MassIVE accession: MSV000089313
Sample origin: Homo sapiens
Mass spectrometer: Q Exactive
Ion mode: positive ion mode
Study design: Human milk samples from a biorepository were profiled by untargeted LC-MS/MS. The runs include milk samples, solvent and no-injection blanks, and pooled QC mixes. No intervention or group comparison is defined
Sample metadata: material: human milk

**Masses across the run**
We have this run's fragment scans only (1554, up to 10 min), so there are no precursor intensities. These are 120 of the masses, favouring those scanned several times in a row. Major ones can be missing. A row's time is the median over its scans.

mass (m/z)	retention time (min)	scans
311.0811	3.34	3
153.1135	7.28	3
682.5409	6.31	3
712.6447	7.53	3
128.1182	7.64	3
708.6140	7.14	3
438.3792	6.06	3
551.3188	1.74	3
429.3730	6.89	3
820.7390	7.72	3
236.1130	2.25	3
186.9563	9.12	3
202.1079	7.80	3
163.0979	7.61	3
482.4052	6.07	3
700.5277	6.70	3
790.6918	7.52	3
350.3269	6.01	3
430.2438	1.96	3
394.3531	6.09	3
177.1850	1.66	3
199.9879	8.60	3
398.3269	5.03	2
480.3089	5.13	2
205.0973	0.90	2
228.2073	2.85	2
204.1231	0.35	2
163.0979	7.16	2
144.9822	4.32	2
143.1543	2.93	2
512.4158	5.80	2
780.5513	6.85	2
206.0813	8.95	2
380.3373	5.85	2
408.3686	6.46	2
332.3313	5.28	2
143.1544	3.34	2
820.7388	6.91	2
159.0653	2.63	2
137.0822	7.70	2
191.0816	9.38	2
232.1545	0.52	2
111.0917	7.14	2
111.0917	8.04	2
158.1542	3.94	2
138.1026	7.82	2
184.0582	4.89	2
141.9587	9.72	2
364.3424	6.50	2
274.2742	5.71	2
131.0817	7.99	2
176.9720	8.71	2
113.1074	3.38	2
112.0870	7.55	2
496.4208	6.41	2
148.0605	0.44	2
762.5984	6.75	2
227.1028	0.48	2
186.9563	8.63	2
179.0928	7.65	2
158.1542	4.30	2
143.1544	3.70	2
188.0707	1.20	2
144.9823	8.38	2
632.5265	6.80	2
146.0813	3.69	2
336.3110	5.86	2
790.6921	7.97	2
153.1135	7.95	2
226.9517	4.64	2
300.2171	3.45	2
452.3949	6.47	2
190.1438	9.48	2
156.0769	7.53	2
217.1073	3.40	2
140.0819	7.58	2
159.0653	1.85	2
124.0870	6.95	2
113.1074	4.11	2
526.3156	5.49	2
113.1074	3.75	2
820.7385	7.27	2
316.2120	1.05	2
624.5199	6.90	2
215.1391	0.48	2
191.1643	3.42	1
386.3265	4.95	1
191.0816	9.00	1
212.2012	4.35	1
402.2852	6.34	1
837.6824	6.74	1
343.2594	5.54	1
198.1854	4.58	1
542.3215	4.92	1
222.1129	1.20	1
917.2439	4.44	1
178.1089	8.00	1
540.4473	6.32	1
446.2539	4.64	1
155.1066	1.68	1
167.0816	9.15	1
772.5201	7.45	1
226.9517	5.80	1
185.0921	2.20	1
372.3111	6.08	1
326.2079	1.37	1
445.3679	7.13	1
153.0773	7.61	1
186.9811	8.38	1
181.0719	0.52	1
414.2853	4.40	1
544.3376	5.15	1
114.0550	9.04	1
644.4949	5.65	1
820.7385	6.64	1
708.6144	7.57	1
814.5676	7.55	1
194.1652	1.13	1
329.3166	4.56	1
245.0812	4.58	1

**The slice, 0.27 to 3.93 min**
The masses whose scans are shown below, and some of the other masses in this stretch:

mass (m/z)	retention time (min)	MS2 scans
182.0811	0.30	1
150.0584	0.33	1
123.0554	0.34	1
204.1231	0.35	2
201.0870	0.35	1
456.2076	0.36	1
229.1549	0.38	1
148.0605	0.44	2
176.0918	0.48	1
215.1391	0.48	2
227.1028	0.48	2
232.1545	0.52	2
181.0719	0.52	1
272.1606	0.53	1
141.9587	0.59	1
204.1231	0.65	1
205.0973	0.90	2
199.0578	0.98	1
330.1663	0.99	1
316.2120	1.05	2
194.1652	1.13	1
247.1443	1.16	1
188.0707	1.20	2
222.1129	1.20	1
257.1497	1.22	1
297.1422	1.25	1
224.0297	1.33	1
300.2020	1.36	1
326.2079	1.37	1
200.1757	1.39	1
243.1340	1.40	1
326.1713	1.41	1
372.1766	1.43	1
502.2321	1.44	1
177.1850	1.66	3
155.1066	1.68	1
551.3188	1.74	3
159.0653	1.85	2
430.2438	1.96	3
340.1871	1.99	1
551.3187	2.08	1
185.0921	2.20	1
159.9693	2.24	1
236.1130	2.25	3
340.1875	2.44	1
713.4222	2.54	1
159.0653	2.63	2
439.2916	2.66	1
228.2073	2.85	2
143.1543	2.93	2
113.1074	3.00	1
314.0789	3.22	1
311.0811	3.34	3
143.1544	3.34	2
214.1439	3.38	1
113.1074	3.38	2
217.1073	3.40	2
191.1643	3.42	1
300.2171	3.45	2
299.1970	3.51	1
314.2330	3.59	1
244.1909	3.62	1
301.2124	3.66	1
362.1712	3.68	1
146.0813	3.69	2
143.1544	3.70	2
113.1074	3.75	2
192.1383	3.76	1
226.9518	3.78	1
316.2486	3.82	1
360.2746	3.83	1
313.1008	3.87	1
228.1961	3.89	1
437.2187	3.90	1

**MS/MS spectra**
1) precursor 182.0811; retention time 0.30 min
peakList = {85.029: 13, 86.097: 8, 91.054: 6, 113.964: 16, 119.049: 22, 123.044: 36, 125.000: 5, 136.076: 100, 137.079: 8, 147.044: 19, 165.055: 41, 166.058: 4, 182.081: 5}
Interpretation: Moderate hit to Tyrosine, NC(Cc1ccc(O)cc1)C(=O)O; C9H11NO3 as [M+H]+. The formula is firmer than the structure.
Annotated peaks: 91.054 C7H7+ (C2H5NO3 lost); 119.049 C8H7O+ (CH5NO2 lost); 123.044 C7H7O2+ (C2H5NO lost); 136.076 C8H10NO+ (CH2O2 lost); 147.044 C9H7O2+ (H2O + NH3 lost); 165.055 C9H9O3+ (NH3 lost); 182.081 precursor

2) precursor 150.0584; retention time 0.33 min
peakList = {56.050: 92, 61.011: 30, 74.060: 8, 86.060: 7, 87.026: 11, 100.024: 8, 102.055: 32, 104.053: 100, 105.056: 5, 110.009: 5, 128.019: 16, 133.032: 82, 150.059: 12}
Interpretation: Level 2: Methionine | C5H11NO2S | [M+H]+ | CSCCC(N)C(=O)O.
Annotated peaks: 56.050 C3H6N+ (C2H6O2S lost); 61.011 C2H5S+ (C3H7NO2 lost); 74.060 C3H8NO+ (C2H4OS lost); 87.026 C4H7S+ (CH5NO2 lost); 102.055 C4H8NO2+ (CH4S lost); 104.053 C4H10NS+ (CH2O2 lost); 133.032 C5H9O2S+ (NH3 lost); 150.059 precursor

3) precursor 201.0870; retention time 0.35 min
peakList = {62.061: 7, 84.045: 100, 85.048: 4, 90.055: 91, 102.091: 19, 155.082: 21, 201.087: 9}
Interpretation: Composition C8H13N2O4+; not identified further. Estimated probability 1.00.
Annotated peaks: 62.061 C2H8NO+ (C6H5NO3 lost); 84.045 C4H6NO+ (C4H7NO3 lost); 90.055 C3H8NO2+ (C5H5NO2 lost); 102.091 C5H12NO+ (C3HNO3 lost); 155.082 C7H11N2O2+ (CH2O2 lost); 201.087 precursor

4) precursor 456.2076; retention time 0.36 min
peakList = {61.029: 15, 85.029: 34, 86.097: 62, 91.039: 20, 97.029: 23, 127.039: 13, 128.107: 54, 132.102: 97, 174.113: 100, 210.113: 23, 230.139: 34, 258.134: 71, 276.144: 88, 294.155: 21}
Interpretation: Composition C18H34NO12+; not identified further. Estimated probability 1.00.
Annotated peaks: 61.029 C2H5O2+; 85.029 C4H5O2+; 86.097 C5H12N+; 91.039 C3H7O3+; 97.029 C5H5O2+; 127.039 C6H7O3+; 128.107 C7H14NO+; 132.102 C6H14NO2+; 174.113 C8H16NO3+; 210.113 C11H16NO3+; 230.139 C11H20NO4+; 258.134 C12H20NO5+ (C6H14O7 lost); 276.144 C12H22NO6+ (C6H12O6 lost); 294.155 C12H24NO7+ (C6H10O5 lost)

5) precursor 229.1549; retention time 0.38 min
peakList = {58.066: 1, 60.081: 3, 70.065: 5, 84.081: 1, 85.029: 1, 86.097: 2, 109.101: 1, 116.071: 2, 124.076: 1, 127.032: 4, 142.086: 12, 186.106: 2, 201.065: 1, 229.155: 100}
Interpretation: Composition C11H21N2O3+; not identified further. Estimated probability 1.00. Likely class: Carboxylic acids and derivatives.
Ranked candidates for C11H20N2O3 [M]+: 0.27 Tmap, CC(C(=O)N1CCCC1C(=O)[O-])[N+](C)(C)C; 0.73 other
Annotated peaks: 58.066 C3H8N+ (C8H13NO3 lost); 60.081 C3H10N+ (C8H11NO3 lost); 70.065 C4H8N+ (C7H13NO3 lost); 84.081 C5H10N+ (C6H11NO3 lost); 85.029 C4H5O2+ (C7H16N2O lost); 86.097 C5H12N+ (C6H9NO3 lost); 109.101 C8H13+ (C3H8N2O3 lost); 116.071 C5H10NO2+ (C6H11NO lost); 124.076 C7H10NO+ (C4H11NO2 lost); 142.086 C7H12NO2+ (C4H9NO lost); 229.155 precursor

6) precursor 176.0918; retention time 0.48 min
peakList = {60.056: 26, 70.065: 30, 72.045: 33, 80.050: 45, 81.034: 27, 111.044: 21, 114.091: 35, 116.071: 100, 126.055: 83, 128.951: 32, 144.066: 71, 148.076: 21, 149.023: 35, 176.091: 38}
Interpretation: Ion C7H14NO4+, likely [M+H]+ of C7H13NO4; structure open. Estimated probability 0.79.
Ranked candidates for C7H13NO4 [M+H]+: 0.19 3-methoxy-2-oxa-6-azabicyclo[3.2.1]octane-4,8-diol, COC1OC2CNC(C2O)C1O; 0.08 COC(=O)C1CC(N)C(O)C1O; 0.04 2-[(2S,4S,5S)-5-amino-4-hydroxyoxan-2-yl]acetic acid, NC1COC(CC(=O)O)CC1O; 0.69 other
Annotated peaks: 70.065 C4H8N+ (C3H6O4 lost); 72.045 C3H6NO+ (C4H8O3 lost); 80.050 C5H6N+; 81.034 C5H5O+; 111.044 C6H7O2+; 114.091 C6H12NO+ (CH2O3 lost); 116.071 C5H10NO2+ (C2H4O2 lost); 126.055 C6H8NO2+; 144.066 C6H10NO3+ (CH4O lost); 176.091 precursor

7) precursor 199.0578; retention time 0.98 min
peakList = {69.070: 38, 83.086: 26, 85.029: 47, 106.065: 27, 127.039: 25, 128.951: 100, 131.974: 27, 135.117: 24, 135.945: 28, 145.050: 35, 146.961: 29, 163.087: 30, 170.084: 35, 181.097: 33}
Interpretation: Low-mass fragments fit 145.050 C6H9O4+, 127.039 C6H7O3+, 106.065 C7H8N+, 85.029 C4H5O2+, 69.070 C5H9+. No confident formula. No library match.

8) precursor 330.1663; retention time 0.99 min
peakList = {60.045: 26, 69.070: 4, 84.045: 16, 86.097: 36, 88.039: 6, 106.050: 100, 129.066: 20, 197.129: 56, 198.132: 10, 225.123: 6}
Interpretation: Composition C14H24N3O6+; not identified further. Estimated probability 1.00.
Ranked candidates: 0.12 Glu-Leu-Ser, CC(C)CC(NC(=O)C(N)CCC(=O)O)C(=O)NC(CO)C(=O)O as [M+H-H2O]+; 0.07 CC(C)CC(NC(=O)C1CCC(=O)N1)C(=O)NC(CO)C(=O)O as [M+H]+ (in silico); 0.04 Glu-Ile-Ser, CCC(C)C(NC(=O)C(N)CCC(=O)O)C(=O)NC(CO)C(=O)O as [M+H-H2O]+; 0.77 other
Annotated peaks: 60.045 C2H6NO+; 69.070 C5H9+; 84.045 C4H6NO+; 86.097 C5H12N+; 88.039 C3H6NO2+; 106.050 C3H8NO3+; 129.066 C5H9N2O2+; 197.129 C10H17N2O2+ (C4H7NO4 lost); 225.123 C11H17N2O3+ (C3H7NO3 lost)

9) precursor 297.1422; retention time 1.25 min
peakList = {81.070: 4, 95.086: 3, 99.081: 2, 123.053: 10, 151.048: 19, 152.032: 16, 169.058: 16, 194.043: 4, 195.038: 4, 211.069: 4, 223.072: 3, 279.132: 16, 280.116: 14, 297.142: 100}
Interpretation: Ion C12H22N2NaO5+, likely [M+Na]+ of C12H22N2O5; structure open. Estimated probability 0.97.
Annotated peaks: 81.070 C6H9+; 95.086 C7H11+; 99.081 C6H11O+ (C6H11N2NaO4 lost); 123.053 C4H8N2NaO+ (C8H14O4 lost); 151.048 C5H8N2NaO2+ (C7H14O3 lost); 152.032 C5H7NNaO3+ (C7H15NO2 lost); 169.058 C5H10N2NaO3+ (C7H12O2 lost); 194.043 C7H9NNaO4+ (C5H13NO lost); 195.038 C6H8N2NaO4+ (C6H14O lost); 211.069 C7H12N2NaO4+ (C5H10O lost); 279.132 C12H20N2NaO4+ (H2O lost); 280.116 C12H19NNaO5+ (NH3 lost); 297.142 precursor

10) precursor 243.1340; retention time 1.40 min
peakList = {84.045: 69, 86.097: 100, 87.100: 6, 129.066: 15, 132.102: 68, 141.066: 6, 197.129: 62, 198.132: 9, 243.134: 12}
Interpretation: Level 3: related to the [M+H]+ ion of Pyroglutamylvaline, CC(C)C(NC(=O)C1CCC(=O)N1)C(=O)O, with +CH2 (+14.0157 Da). Formula C11H18N2O4, [M+H]+. Probably one more CH2 (methylated form or homolog); the site is not known. The scaffold is a hypothesis.
Annotated peaks: 84.045 C4H6NO+ (C7H13NO3 lost); 86.097 C5H12N+ (C6H7NO4 lost); 129.066 C5H9N2O2+ (C6H10O2 lost); 132.102 C6H14NO2+ (C5H5NO2 lost); 197.129 C10H17N2O2+ (CH2O2 lost); 243.134 precursor

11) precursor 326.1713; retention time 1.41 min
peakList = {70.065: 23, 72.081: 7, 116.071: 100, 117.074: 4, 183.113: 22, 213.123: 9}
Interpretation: Composition C15H24N3O5+; not identified further. Estimated probability 0.97.
Ranked candidates: 0.10 Glu-Val-Pro, CC(C)C(NC(=O)C(N)CCC(=O)O)C(=O)N1CCCC1C(=O)O as [M+H-H2O]+; 0.07 CC(C)C(NC(=O)C1CCC(=O)N1)C(=O)N1CCCC1C(=O)O as [M+H]+ (in silico); 0.83 other
Annotated peaks: 70.065 C4H8N+; 72.081 C4H10N+; 116.071 C5H10NO2+; 183.113 C9H15N2O2+ (C6H9NO3 lost); 213.123 C10H17N2O3+ (C5H7NO2 lost)

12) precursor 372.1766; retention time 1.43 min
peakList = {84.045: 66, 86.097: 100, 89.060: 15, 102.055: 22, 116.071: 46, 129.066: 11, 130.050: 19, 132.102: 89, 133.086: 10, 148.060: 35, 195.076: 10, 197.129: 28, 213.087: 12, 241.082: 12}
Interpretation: Composition C16H26N3O7+; not identified further. Estimated probability 1.00.
Ranked candidates for C16H27N3O8 [M+H-H2O]+: 0.10 Glu-Glu-Leu, CC(C)CC(NC(=O)C(CCC(=O)O)NC(=O)C(N)CCC(=O)O)C(=O)O; 0.04 Glu-Glu-Ile, CCC(C)C(NC(=O)C(CCC(=O)O)NC(=O)C(N)CCC(=O)O)C(=O)O; 0.86 other
Annotated peaks: 84.045 C4H6NO+; 86.097 C5H12N+; 89.060 C4H9O2+; 102.055 C4H8NO2+; 116.071 C5H10NO2+; 129.066 C5H9N2O2+; 130.050 C5H8NO3+; 132.102 C6H14NO2+; 133.086 C6H13O3+; 148.060 C5H10NO4+; 195.076 C9H11N2O3+ (C7H15NO4 lost); 197.129 C10H17N2O2+ (C6H9NO5 lost); 213.087 C9H13N2O4+ (C7H13NO3 lost); 241.082 C10H13N2O5+ (C6H13NO2 lost)

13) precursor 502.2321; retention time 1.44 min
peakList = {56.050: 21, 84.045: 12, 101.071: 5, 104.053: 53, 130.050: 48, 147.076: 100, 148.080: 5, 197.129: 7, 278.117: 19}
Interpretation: Low-mass fragments fit 147.076 C5H11N2O3+, 130.050 C5H8NO3+, 84.045 C4H6NO+. No confident formula. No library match.

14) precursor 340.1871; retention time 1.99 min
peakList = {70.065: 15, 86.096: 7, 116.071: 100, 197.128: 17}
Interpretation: Ion C16H26N3O5+, likely [M+H]+ of C16H25N3O5; structure open. Estimated probability 0.93.
Ranked candidates for C16H25N3O5 [M+H]+: 0.57 CCC(C)C(NC(=O)C1CCC(=O)N1)C(=O)N1CCCC1C(=O)O; 0.11 CC(C)CC(NC(=O)C1CCC(=O)N1)C(=O)N1CCCC1C(=O)O; 0.32 other
Annotated peaks: 70.065 C4H8N+; 86.096 C5H12N+; 116.071 C5H10NO2+; 197.128 C10H17N2O2+ (C6H9NO3 lost)

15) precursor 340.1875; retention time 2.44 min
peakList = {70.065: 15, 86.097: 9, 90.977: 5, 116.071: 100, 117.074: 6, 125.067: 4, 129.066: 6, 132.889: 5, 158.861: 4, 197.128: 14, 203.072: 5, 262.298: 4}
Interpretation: Tentatively CCC(C)C(NC(=O)C1CCC(=O)N1)C(=O)N1CCCC1C(=O)O or a related isomer (C16H25N3O5, [M+H]+). Estimated probability 0.52.
Ranked candidates for C16H25N3O5 [M+H]+: 0.35 CCC(C)C(NC(=O)C1CCC(=O)N1)C(=O)N1CCCC1C(=O)O; 0.11 CC(C)CC(NC(=O)C1CCC(=O)N1)C(=O)N1CCCC1C(=O)O; 0.54 other
Annotated peaks: 70.065 C4H8N+; 86.097 C5H12N+; 116.071 C5H10NO2+; 129.066 C5H9N2O2+; 197.128 C10H17N2O2+ (C6H9NO3 lost)

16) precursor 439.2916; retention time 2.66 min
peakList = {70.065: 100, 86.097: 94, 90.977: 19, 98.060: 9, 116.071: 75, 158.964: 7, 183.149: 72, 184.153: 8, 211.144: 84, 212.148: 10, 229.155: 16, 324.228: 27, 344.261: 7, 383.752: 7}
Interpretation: Ion C22H39N4O5+, likely [M+H]+ of C22H38N4O5; structure open. Estimated probability 0.95.
Ranked candidates for C22H38N4O5 [M+H]+: 0.07 CC(C)CC(N)C(=O)N1CCCC1C(=O)NC(CC(C)C)C(=O)N1CCCC1C(=O)O (in silico); 0.04 CCC(C)C(N)C(=O)N1CCCC1C(=O)NC(CC(C)C)C(=O)N1CCCC1C(=O)O (in silico); 0.03 CCC(C)C(NC(=O)C1CCCN1C(=O)C(N)CC(C)C)C(=O)N1CCCC1C(=O)O (in silico); 0.86 other
Annotated peaks: 70.065 C4H8N+; 86.097 C5H12N+; 98.060 C5H8NO+; 116.071 C5H10NO2+; 183.149 C10H19N2O+; 211.144 C11H19N2O2+; 229.155 C11H21N2O3+; 324.228 C17H30N3O3+ (C5H9NO2 lost)

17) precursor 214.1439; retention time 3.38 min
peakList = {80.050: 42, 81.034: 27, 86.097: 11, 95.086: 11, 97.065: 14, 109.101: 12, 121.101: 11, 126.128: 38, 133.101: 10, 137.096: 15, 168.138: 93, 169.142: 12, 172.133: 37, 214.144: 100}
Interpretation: Ion C11H20NO3+, likely [M+H]+ of C11H19NO3; structure open. Estimated probability 0.87.
Ranked candidates for C11H19NO3 [M+H]+: 0.13 2-(hex-2-enoylamino)-3-methylbutanoic acid, CCCC=CC(=O)NC(C(=O)O)C(C)C (in silico); 0.11 4-methyl-2-[[(Z)-4-oxopent-2-en-2-yl]amino]pentanoic acid, CC(=O)C=C(C)NC(CC(C)C)C(=O)O; 0.76 other
Annotated peaks: 80.050 C5H6N+ (C6H14O3 lost); 81.034 C5H5O+ (C6H15NO2 lost); 86.097 C5H12N+ (C6H8O3 lost); 95.086 C7H11+ (C4H9NO3 lost); 97.065 C6H9O+ (C5H11NO2 lost); 109.101 C8H13+ (C3H7NO3 lost); 121.101 C9H13+ (C2H7NO3 lost); 126.128 C8H16N+ (C3H4O3 lost); 133.101 C10H13+; 137.096 C9H13O+ (C2H7NO2 lost); 168.138 C10H18NO+ (CH2O2 lost); 172.133 C9H18NO2+ (C2H2O lost); 214.144 precursor

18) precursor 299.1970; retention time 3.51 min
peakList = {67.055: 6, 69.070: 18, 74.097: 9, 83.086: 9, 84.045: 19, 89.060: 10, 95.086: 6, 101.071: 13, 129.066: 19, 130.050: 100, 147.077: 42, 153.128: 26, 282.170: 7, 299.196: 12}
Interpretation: Composition C15H27N2O4+; not identified further. Estimated probability 1.00.
Annotated peaks: 67.055 C5H7+; 69.070 C5H9+; 74.097 C4H12N+; 83.086 C6H11+; 84.045 C4H6NO+; 95.086 C7H11+; 101.071 C4H9N2O+ (C11H18O3 lost); 129.066 C5H9N2O2+ (C10H18O2 lost); 130.050 C5H8NO3+ (C10H19NO lost); 147.077 C5H11N2O3+ (C10H16O lost); 153.128 C10H17O+ (C5H10N2O3 lost); 282.170 C15H24NO4+ (NH3 lost); 299.196 precursor

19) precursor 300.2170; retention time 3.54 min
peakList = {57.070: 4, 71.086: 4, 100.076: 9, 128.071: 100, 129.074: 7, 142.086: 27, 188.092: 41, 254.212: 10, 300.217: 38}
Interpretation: Ion C16H30NO4+, likely [M+H]+ of C16H29NO4; structure open. Estimated probability 0.99.
Ranked candidates for C16H29NO4 [M+H]+: 0.22 4-(2-ethylhexoxy)-4-oxo-2-pyrrolidin-1-ylbutanoic acid, CCCCC(CC)COC(=O)CC(C(=O)O)N1CCCC1; 0.08 CCCCC(CC)COC(=O)CCN1CCCC1C(=O)O (in silico); 0.70 other
Annotated peaks: 57.070 C4H9+; 71.086 C5H11+; 100.076 C5H10NO+; 128.071 C6H10NO2+ (C10H20O2 lost); 142.086 C7H12NO2+ (C9H18O2 lost); 188.092 C8H14NO4+ (C8H16 lost); 254.212 C15H28NO2+ (CH2O2 lost); 300.217 precursor

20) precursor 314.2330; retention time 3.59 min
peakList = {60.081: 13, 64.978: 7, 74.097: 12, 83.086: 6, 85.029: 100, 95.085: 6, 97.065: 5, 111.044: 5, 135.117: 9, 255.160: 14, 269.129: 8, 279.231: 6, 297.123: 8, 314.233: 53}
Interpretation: acylcarnitine; CAR 10:1; C17H31NO4; [M+H]+.
Annotated peaks: 60.081 C3H10N+; 74.097 C4H12N+; 83.086 C6H11+; 85.029 C4H5O2+; 95.085 C7H11+; 97.065 C6H9O+; 111.044 C6H7O2+; 135.117 C10H15+ (C7H17NO4 lost); 255.160 C14H23O4+ (C3H9N lost); 314.233 precursor

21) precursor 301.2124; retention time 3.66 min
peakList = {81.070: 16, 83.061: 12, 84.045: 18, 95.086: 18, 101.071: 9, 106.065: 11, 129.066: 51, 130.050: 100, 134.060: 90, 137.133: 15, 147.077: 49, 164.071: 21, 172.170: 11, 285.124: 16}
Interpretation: Ion C15H29N2O4+, likely [M+H]+ of C15H28N2O4; structure open. Estimated probability 0.99. Likely class: Carboxylic acids and derivatives.
Ranked candidates for C15H28N2O4 [M+H]+: 0.08 Gln-C10:0, CCCCCCCCCC(=O)NC(CCC(N)=O)C(=O)O; 0.92 other
Annotated peaks: 81.070 C6H9+; 83.061 C4H7N2+; 84.045 C4H6NO+; 95.086 C7H11+; 101.071 C4H9N2O+; 106.065 C7H8N+; 129.066 C5H9N2O2+ (C10H20O2 lost); 130.050 C5H8NO3+ (C10H21NO lost); 134.060 C8H8NO+; 137.133 C10H17+ (C5H12N2O4 lost); 147.077 C5H11N2O3+ (C10H18O lost); 164.071 C9H10NO2+; 172.170 C10H22NO+ (C5H7NO3 lost)

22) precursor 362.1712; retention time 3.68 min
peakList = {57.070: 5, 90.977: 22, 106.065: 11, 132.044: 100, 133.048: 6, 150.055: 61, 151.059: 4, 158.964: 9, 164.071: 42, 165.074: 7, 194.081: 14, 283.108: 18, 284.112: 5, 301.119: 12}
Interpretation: Ion C18H24N3O5+, likely [M+NH4]+ of C18H20N2O5; structure open. Estimated probability 0.97. Likely class: Benzene and substituted derivatives.
Ranked candidates for C18H20N2O5 [M+NH4]+: 0.22 COC(=O)Nc1ccc(Cc2ccc(NC(=O)OCCO)cc2)cc1 (in silico); 0.78 other
Annotated peaks: 57.070 C4H9+; 106.065 C7H8N+; 132.044 C8H6NO+; 150.055 C8H8NO2+; 164.071 C9H10NO2+ (C9H14N2O3 lost); 194.081 C10H12NO3+ (C8H12N2O2 lost); 283.108 C16H15N2O3+; 301.119 C16H17N2O4+ (C2H7NO lost)

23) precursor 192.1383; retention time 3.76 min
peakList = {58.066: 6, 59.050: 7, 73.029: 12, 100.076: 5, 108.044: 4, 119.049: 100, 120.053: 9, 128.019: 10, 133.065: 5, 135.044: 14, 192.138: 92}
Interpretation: Composition C12H18NO+; not identified further. Estimated probability 1.00.
Annotated peaks: 58.066 C3H8N+ (C9H10O lost); 59.050 C3H7O+ (C9H11N lost); 100.076 C5H10NO+ (C7H8 lost); 108.044 C6H6NO+ (C6H12 lost); 119.049 C8H7O+ (C4H11N lost); 133.065 C9H9O+ (C3H9N lost); 192.138 precursor

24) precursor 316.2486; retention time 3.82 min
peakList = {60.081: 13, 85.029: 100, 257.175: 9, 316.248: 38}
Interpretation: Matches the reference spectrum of CAR 10:0: C17H33NO4, ion [M+H]+.
Annotated peaks: 60.081 C3H10N+; 85.029 C4H5O2+; 257.175 C14H25O4+ (C3H9N lost); 316.248 precursor

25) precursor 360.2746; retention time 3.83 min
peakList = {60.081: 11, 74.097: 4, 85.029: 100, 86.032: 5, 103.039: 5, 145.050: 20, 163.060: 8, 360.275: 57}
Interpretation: acylcarnitine; CAR 12:0;O; C19H37NO5; [M+H]+. Only the carbons, unsaturation and extra oxygens of the chain are known.
Annotated peaks: 60.081 C3H10N+; 74.097 C4H12N+; 85.029 C4H5O2+; 103.039 C4H7O3+; 145.050 C6H9O4+; 163.060 C6H11O5+ (C13H27N lost); 360.275 precursor

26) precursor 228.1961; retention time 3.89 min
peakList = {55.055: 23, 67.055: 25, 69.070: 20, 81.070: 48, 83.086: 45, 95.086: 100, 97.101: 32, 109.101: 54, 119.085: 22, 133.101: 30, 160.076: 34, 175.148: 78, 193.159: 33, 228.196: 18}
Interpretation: Composition C13H26NO2+; not identified further. Estimated probability 1.00.
Annotated peaks: 55.055 C4H7+ (C9H19NO2 lost); 67.055 C5H7+ (C8H19NO2 lost); 69.070 C5H9+ (C8H17NO2 lost); 81.070 C6H9+ (C7H17NO2 lost); 83.086 C6H11+ (C7H15NO2 lost); 95.086 C7H11+ (C6H15NO2 lost); 97.101 C7H13+ (C6H13NO2 lost); 109.101 C8H13+ (C5H13NO2 lost); 119.085 C9H11+; 133.101 C10H13+; 175.148 C13H19+ (2 H2O + NH3 lost); 193.159 C13H21O+ (H2O + NH3 lost); 228.196 precursor

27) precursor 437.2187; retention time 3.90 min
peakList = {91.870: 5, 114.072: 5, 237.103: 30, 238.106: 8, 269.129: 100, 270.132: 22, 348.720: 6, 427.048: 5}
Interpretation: Composition C24H29N4O4+; not identified further. Estimated probability 0.98.
Annotated peaks: 237.103 C15H13N2O+; 269.129 C16H17N2O2+ (C8H12N2O2 lost)

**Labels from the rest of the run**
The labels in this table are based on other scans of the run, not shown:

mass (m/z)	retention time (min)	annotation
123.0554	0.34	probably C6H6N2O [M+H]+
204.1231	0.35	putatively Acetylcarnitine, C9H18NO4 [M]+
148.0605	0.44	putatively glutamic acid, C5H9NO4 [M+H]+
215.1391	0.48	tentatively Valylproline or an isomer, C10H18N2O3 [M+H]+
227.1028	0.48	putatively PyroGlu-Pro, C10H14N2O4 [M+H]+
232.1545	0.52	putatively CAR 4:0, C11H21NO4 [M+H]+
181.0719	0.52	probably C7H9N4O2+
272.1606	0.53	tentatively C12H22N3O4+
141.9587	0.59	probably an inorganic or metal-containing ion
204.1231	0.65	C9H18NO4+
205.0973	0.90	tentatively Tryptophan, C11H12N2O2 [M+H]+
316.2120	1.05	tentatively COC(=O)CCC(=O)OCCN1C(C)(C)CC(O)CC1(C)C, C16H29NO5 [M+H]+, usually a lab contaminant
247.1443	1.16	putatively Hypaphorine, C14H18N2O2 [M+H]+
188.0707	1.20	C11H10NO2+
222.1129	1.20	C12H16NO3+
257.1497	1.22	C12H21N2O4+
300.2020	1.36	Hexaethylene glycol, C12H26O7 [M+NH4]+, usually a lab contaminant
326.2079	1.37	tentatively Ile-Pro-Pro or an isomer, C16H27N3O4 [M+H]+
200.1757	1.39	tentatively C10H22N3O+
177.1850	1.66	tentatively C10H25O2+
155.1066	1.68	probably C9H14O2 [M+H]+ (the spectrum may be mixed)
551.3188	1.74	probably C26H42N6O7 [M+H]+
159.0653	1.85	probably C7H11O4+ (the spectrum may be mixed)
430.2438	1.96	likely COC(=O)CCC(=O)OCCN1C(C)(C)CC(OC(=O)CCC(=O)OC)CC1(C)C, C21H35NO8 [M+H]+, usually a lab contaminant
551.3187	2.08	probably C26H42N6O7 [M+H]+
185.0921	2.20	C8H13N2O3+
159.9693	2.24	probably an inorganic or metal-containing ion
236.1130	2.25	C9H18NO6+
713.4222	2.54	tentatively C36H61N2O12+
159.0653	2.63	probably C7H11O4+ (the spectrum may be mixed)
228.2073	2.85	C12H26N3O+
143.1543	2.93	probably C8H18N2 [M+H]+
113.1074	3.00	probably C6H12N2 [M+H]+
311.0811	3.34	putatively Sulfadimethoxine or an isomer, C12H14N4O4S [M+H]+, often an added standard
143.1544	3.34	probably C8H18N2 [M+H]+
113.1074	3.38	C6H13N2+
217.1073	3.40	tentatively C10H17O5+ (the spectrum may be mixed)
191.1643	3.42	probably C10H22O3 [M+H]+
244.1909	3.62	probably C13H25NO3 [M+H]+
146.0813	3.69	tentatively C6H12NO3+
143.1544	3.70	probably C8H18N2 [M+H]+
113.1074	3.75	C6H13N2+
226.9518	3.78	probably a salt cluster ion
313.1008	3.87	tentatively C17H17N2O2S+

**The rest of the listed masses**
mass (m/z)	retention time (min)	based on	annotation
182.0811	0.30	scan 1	tentatively Tyrosine or an isomer, C9H11NO3 [M+H]+
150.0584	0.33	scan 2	putatively Methionine, C5H11NO2S [M+H]+
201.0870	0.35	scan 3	C8H13N2O4+
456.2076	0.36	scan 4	C18H34NO12+
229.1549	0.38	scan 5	C11H21N2O3+
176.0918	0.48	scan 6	probably C7H13NO4 [M+H]+
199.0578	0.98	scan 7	unassigned
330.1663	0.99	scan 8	C14H24N3O6+
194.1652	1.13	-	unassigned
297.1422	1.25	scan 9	probably C12H22N2O5 [M+Na]+
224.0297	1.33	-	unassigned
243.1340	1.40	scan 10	probably C11H18N2O4 [M+H]+
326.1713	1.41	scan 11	C15H24N3O5+
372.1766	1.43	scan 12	C16H26N3O7+
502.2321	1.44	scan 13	unassigned
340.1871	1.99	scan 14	probably C16H25N3O5 [M+H]+
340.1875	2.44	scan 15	tentatively CCC(C)C(NC(=O)C1CCC(=O)N1)C(=O)N1CCCC1C(=O)O or an isomer, C16H25N3O5 [M+H]+
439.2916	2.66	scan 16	probably C22H38N4O5 [M+H]+
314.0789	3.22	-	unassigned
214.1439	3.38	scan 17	probably C11H19NO3 [M+H]+
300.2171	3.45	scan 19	probably C16H29NO4 [M+H]+
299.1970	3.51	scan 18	C15H27N2O4+
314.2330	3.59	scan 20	CAR 10:1, C17H31NO4 [M+H]+
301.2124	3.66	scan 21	probably C15H28N2O4 [M+H]+
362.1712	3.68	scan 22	probably C18H20N2O5 [M+NH4]+
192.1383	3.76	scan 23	C12H18NO+
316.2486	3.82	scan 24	putatively CAR 10:0, C17H33NO4 [M+H]+
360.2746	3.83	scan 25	CAR 12:0;O, C19H37NO5 [M+H]+
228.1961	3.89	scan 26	C13H26NO2+
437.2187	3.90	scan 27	C24H29N4O4+